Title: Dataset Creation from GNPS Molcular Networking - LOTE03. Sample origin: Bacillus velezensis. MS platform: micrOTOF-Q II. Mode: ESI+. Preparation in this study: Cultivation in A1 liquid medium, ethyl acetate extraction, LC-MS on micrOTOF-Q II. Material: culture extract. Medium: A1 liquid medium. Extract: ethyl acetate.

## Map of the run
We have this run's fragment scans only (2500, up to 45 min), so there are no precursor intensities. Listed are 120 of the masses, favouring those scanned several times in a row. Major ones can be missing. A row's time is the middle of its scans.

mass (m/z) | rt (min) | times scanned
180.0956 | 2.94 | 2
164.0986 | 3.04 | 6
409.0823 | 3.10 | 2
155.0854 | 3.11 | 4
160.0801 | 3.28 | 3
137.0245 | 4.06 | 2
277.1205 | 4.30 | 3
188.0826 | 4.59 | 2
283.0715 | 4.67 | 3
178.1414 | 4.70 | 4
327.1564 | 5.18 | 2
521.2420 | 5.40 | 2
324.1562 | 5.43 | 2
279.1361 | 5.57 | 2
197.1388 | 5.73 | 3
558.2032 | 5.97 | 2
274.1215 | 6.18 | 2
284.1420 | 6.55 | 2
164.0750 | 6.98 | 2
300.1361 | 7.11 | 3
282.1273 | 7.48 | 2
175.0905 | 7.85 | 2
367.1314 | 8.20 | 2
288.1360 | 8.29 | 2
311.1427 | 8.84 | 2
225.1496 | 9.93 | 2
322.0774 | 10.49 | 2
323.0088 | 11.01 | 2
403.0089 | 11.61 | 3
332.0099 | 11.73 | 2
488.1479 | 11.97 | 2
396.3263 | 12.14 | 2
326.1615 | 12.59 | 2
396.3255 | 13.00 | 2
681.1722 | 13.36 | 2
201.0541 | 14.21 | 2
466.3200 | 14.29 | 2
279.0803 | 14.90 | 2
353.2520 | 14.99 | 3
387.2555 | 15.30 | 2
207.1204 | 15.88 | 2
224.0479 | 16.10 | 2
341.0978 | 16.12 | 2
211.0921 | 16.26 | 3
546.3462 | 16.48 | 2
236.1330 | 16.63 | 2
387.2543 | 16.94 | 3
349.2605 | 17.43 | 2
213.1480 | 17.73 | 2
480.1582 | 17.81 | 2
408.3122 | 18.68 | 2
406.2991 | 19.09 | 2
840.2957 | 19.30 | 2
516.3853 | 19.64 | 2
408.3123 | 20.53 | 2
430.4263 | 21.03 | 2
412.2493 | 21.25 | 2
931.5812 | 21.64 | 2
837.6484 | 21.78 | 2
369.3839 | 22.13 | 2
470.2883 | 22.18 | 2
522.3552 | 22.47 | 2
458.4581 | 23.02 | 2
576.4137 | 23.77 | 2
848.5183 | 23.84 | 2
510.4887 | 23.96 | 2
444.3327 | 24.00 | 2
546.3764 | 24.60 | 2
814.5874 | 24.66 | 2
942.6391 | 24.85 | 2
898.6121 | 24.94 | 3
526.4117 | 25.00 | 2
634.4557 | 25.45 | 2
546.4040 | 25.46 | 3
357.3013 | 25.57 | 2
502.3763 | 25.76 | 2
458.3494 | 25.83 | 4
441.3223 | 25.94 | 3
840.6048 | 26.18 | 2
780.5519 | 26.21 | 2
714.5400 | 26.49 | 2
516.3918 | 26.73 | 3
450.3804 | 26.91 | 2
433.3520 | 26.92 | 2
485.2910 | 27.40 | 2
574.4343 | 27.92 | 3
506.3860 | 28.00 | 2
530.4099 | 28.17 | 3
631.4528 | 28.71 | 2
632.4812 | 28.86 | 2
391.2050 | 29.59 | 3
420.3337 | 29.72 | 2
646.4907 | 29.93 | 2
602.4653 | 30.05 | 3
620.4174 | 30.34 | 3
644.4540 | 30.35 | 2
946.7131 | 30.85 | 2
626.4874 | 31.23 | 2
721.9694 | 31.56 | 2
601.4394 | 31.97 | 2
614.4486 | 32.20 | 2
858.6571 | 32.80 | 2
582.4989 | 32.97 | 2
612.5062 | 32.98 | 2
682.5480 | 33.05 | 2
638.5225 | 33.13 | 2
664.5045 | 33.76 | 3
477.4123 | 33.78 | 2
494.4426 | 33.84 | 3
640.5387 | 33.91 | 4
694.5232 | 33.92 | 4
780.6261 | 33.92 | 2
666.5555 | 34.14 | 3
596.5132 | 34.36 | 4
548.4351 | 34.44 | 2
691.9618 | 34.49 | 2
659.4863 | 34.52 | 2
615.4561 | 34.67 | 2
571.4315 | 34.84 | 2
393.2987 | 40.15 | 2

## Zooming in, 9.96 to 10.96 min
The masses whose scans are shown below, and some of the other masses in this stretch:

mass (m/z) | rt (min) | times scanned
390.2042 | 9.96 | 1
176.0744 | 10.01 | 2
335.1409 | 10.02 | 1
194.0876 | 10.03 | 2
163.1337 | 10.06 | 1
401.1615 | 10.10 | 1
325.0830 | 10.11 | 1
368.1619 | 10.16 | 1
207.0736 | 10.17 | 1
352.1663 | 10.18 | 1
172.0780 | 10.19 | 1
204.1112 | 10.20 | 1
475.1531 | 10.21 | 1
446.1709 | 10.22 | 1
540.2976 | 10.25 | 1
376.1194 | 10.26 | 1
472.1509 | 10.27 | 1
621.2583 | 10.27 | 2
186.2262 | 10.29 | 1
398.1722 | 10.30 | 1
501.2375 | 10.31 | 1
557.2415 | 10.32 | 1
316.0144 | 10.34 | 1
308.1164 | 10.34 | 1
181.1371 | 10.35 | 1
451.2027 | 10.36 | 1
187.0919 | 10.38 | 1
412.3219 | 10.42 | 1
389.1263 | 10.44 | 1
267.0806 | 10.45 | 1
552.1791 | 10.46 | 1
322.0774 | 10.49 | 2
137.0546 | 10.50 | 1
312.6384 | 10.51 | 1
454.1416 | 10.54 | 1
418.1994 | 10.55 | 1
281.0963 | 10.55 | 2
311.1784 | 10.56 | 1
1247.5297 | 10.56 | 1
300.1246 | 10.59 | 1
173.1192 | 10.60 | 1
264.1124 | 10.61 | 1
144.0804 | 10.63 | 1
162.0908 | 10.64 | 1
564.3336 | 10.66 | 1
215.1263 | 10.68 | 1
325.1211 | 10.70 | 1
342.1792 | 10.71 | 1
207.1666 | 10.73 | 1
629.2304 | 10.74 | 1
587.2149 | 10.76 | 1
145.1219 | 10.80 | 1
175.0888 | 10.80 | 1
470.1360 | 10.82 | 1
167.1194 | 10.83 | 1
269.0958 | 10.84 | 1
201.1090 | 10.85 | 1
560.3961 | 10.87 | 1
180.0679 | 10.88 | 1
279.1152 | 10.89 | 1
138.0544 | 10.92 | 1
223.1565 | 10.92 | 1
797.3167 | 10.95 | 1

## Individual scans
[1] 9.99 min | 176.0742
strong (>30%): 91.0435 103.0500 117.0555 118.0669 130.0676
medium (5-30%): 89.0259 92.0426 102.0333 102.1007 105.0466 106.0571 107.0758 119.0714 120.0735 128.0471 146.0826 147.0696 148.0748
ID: Losses from the precursor: CH2O2 to 130.0676. Formula: undetermined. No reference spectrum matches.

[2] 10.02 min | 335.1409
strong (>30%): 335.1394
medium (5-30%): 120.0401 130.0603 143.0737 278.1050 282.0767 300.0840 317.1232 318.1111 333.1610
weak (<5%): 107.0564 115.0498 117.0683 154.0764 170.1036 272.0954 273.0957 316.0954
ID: Best ion formula, uncertain: C20H19N2O3+.

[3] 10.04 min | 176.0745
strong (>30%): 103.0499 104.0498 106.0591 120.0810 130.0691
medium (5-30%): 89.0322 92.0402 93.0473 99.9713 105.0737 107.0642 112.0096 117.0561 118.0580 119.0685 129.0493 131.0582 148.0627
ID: Losses from the precursor: CH2O2 to 130.0691. Formula: undetermined. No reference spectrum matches.

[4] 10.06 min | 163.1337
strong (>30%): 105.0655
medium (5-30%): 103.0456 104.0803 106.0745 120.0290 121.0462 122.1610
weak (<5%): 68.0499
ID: Likely formula C8H18O3 ([M+H]+, ion C8H19O3+). Some main peaks are unassigned, so the spectrum may be mixed.

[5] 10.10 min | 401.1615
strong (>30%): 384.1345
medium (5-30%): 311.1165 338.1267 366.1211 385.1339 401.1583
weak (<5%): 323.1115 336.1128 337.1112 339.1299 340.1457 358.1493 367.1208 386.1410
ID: Best ion formula, uncertain: C23H21N4O3+.
Fragment ions:
m/z 338.1267 C22H16N3O+ (loss of CH5NO2)
m/z 384.1345 C23H18N3O3+ (loss of NH3)
m/z 401.1583 C23H21N4O3+ (precursor)

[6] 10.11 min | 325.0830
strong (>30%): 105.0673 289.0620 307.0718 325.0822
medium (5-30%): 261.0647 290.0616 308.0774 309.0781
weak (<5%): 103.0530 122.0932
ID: Losses from the precursor: H2O to 307.0718, 2 H2O to 289.0620. Formula candidates: C13H19NaO6P+ 0.18. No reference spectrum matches.

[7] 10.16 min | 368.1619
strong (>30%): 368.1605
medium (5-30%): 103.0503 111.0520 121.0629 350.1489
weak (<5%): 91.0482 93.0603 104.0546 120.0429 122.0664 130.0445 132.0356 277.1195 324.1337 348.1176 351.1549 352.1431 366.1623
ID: Likely formula C20H21N3O4 ([M+H]+, ion C20H22N3O4+).
Fragment ions:
m/z 103.0503 C3H7N2O2+
m/z 121.0629 C6H7N3+•
m/z 277.1195 C14H17N2O4+ (loss of C6H5N)
m/z 324.1337 C18H18N3O3+ (loss of C2H4O)
m/z 350.1489 C20H20N3O3+ (loss of H2O)
m/z 368.1605 C20H22N3O4+ (precursor)

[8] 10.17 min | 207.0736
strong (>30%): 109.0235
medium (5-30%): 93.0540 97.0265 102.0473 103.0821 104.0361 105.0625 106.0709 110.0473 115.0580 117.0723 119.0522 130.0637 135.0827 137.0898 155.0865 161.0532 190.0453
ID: Formula candidates: C5H11N4O5+ 0.18. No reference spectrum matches.

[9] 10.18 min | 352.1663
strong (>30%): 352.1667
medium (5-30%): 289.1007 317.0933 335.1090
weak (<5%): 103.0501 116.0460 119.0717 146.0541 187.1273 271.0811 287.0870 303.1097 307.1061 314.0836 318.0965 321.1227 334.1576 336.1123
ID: Losses from the precursor: CH5N to 321.1227, C2H7N to 307.1061. Formula: undetermined. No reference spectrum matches.

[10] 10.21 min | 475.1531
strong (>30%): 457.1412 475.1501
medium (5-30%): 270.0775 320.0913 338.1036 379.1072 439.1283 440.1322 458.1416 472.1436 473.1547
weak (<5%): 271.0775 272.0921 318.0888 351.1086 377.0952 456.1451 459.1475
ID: Best ion formula, uncertain: C26H23N2O7+.
Fragment ions:
m/z 270.0775 C15H12NO4+
m/z 271.0775 C19H11O2+
m/z 320.0913 C19H14NO4+
m/z 338.1036 C19H16NO5+
m/z 379.1072 C24H15N2O3+
m/z 439.1283 C26H19N2O5+ (loss of 2 H2O)
m/z 457.1412 C26H21N2O6+ (loss of H2O)
m/z 475.1501 C26H23N2O7+ (precursor)

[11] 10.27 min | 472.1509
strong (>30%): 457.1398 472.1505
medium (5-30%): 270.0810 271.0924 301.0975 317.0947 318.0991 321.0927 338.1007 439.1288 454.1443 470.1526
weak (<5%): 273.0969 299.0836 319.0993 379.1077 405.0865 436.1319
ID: Formula candidates: C24H27NO7P+ 0.15. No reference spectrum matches.

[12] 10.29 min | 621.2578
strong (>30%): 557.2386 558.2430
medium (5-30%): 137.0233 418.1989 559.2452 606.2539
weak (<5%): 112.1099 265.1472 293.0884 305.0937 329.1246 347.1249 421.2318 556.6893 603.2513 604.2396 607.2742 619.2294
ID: Best ion formula, uncertain: C32H37N4O9+.
Fragment ions:
m/z 137.0233 C7H5O3+
m/z 557.2386 C31H33N4O6+ (loss of CH2O2 + H2O)
Chance of each structure for C32H36N4O9 [M+H]+:
Parabactin, CC1OC(c2ccccc2O)=NC1C(=O)N(CCCCNC(=O)c1cccc(O)c1O)CCCNC(=O)c1cccc(O)c1O 38%
none of these 62%

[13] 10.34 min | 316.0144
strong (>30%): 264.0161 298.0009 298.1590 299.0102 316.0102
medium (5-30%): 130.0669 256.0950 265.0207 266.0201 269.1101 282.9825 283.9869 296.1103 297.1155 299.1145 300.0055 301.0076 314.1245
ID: Formula candidates: C11H10NO8S+ 0.51. If right, neutral C11H9NO8S, [M+H]+. If C11H10NO8S+: fragment formulas: 298.0009 C11H8NO7S+, 283.9869 C10H6NO7S+. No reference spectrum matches.

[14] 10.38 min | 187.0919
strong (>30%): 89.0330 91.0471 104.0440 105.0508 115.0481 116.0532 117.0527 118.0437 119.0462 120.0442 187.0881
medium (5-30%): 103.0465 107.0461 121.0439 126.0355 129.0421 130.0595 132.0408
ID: Formula: undetermined. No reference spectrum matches.

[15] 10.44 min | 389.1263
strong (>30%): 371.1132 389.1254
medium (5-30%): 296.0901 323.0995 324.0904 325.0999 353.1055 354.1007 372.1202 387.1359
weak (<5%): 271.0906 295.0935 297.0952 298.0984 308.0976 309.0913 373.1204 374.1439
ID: Losses from the precursor: H2O to 371.1132, 2 H2O to 353.1055. Formula: undetermined. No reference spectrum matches.

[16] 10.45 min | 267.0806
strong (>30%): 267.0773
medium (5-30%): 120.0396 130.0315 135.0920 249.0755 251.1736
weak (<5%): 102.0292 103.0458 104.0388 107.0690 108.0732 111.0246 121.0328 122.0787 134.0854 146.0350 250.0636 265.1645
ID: Formula: undetermined. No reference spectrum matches.

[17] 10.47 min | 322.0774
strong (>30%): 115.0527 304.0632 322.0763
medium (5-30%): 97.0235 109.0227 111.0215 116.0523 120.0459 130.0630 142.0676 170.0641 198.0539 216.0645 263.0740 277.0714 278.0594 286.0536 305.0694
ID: Best ion formula, uncertain: C11H16NO10+. The call may need more than this one scan.

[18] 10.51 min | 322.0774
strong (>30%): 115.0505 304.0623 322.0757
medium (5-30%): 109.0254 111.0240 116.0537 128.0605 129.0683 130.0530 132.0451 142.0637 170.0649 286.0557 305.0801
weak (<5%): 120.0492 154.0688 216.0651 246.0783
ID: Best ion formula, uncertain: C11H16NO10+. The call may need more than this one scan.

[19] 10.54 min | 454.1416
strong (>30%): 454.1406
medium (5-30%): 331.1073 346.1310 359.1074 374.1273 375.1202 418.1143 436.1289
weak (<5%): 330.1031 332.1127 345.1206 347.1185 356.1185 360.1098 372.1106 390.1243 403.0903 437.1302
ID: Losses from the precursor: H2O to 436.1289, CH2O2 + H2O to 390.1243. Formula: undetermined. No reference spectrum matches.

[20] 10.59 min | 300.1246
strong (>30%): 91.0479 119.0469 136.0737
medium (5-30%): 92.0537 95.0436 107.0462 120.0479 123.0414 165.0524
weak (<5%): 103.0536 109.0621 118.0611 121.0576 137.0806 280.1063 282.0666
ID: Best ion formula, uncertain: C17H18NO4+. Some main peaks are unassigned, so the spectrum may be mixed.

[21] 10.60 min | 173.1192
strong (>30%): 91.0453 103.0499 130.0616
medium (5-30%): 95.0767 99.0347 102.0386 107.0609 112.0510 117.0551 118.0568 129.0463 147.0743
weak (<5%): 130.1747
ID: Losses from the precursor: C4H8 to 117.0551. Small ions: 117.0551 C5H9O3+. Formula: undetermined. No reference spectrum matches.

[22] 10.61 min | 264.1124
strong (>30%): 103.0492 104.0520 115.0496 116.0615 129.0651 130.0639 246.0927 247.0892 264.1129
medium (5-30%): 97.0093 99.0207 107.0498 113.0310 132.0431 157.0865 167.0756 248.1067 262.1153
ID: Small ions: 115.0496 C4H7N2O2+, 103.0492 C3H7N2O2+. Formula: undetermined. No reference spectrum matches.

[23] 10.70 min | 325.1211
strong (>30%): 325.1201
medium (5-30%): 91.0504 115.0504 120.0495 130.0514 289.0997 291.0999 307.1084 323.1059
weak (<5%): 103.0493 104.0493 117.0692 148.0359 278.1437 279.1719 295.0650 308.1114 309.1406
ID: Losses from the precursor: H2O to 307.1084, 2 H2O to 289.0997. Small ions: 104.0493 C7H6N+, 103.0493 C3H7N2O2+. Formula: undetermined. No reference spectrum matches.

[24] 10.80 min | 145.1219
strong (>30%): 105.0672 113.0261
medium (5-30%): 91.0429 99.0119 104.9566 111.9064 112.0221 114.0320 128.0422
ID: Best ion formula, uncertain: C8H17O2+. A better scan would help confirm this. Some main peaks are unassigned, so the spectrum may be mixed.

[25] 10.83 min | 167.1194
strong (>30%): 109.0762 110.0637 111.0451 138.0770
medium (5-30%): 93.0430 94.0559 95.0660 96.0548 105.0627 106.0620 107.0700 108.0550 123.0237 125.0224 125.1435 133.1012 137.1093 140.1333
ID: Losses from the precursor: CH2O to 137.1093. Small ions: 109.0762 C6H9N2+. Formula: undetermined. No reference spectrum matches.

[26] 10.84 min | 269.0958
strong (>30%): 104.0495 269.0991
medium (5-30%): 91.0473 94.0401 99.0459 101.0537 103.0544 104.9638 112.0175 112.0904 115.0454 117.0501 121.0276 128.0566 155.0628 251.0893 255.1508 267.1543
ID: Small ions: 104.0495 C7H6N+, 103.0544 C8H7+. Formula: undetermined. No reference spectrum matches.

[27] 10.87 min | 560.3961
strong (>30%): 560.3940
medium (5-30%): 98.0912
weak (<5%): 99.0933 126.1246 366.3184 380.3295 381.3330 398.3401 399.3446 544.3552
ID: Best ion formula, uncertain: C33H54NO6+.

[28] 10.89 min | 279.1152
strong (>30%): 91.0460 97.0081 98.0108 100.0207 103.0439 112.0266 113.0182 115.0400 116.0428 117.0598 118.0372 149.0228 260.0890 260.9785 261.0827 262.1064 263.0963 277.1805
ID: Losses from the precursor: C6H10O5 to 117.0598. Formula: undetermined. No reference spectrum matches.

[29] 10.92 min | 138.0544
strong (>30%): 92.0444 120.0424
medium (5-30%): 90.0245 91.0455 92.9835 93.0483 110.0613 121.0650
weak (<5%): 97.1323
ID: Losses from the precursor: H2O to 120.0424. Small ions: 110.0613 C6H8NO+. Formula: undetermined. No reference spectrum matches.

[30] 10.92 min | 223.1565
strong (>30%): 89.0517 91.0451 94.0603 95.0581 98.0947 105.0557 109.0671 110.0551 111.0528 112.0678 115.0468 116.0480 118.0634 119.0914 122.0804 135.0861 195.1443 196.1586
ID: Formula: undetermined. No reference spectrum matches.

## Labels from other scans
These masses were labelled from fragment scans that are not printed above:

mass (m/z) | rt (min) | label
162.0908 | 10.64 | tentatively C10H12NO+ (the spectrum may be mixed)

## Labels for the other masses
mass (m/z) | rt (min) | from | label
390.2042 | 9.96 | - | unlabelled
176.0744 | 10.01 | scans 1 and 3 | unlabelled
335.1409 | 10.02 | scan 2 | tentatively C20H19N2O3+
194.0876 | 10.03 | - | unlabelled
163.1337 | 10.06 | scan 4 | probably C8H18O3 [M+H]+ (the spectrum may be mixed)
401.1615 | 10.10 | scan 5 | tentatively C23H21N4O3+
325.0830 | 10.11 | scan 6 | unlabelled
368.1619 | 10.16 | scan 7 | probably C20H21N3O4 [M+H]+
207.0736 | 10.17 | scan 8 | unlabelled
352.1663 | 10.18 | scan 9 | unlabelled
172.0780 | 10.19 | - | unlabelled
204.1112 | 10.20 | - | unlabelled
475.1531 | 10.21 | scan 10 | tentatively C26H23N2O7+
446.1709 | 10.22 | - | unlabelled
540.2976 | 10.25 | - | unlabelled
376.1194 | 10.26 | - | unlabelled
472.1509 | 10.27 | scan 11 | unlabelled
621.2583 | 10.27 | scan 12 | tentatively C32H37N4O9+
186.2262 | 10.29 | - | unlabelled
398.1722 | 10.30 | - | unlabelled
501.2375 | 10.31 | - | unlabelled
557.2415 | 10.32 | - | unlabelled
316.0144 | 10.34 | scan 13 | unlabelled
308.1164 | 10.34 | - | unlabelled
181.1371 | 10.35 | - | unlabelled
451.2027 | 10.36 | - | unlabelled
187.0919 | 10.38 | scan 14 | unlabelled
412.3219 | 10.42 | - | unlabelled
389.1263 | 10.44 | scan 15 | unlabelled
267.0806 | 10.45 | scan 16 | unlabelled
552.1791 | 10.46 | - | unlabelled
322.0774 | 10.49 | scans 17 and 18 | tentatively C11H16NO10+
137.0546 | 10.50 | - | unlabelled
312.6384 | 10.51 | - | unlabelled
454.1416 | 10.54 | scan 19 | unlabelled
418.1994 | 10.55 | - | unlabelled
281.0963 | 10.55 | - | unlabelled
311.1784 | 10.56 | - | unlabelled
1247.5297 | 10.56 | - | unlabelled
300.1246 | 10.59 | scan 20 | tentatively C17H18NO4+ (the spectrum may be mixed)
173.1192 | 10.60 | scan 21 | unlabelled
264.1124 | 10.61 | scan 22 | unlabelled
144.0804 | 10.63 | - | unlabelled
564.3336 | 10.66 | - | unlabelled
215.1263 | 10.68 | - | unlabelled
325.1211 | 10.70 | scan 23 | unlabelled
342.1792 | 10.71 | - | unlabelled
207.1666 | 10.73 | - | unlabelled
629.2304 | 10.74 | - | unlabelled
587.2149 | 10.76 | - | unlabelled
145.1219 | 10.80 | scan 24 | tentatively C8H17O2+ (the spectrum may be mixed)
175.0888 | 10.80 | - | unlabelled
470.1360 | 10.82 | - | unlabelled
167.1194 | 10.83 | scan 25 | unlabelled
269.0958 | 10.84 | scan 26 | unlabelled
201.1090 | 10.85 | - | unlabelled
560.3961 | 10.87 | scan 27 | tentatively C33H54NO6+
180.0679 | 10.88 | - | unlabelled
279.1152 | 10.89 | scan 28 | unlabelled
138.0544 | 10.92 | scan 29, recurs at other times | unlabelled (perhaps background, or a peak's tail)
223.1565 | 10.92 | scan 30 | unlabelled
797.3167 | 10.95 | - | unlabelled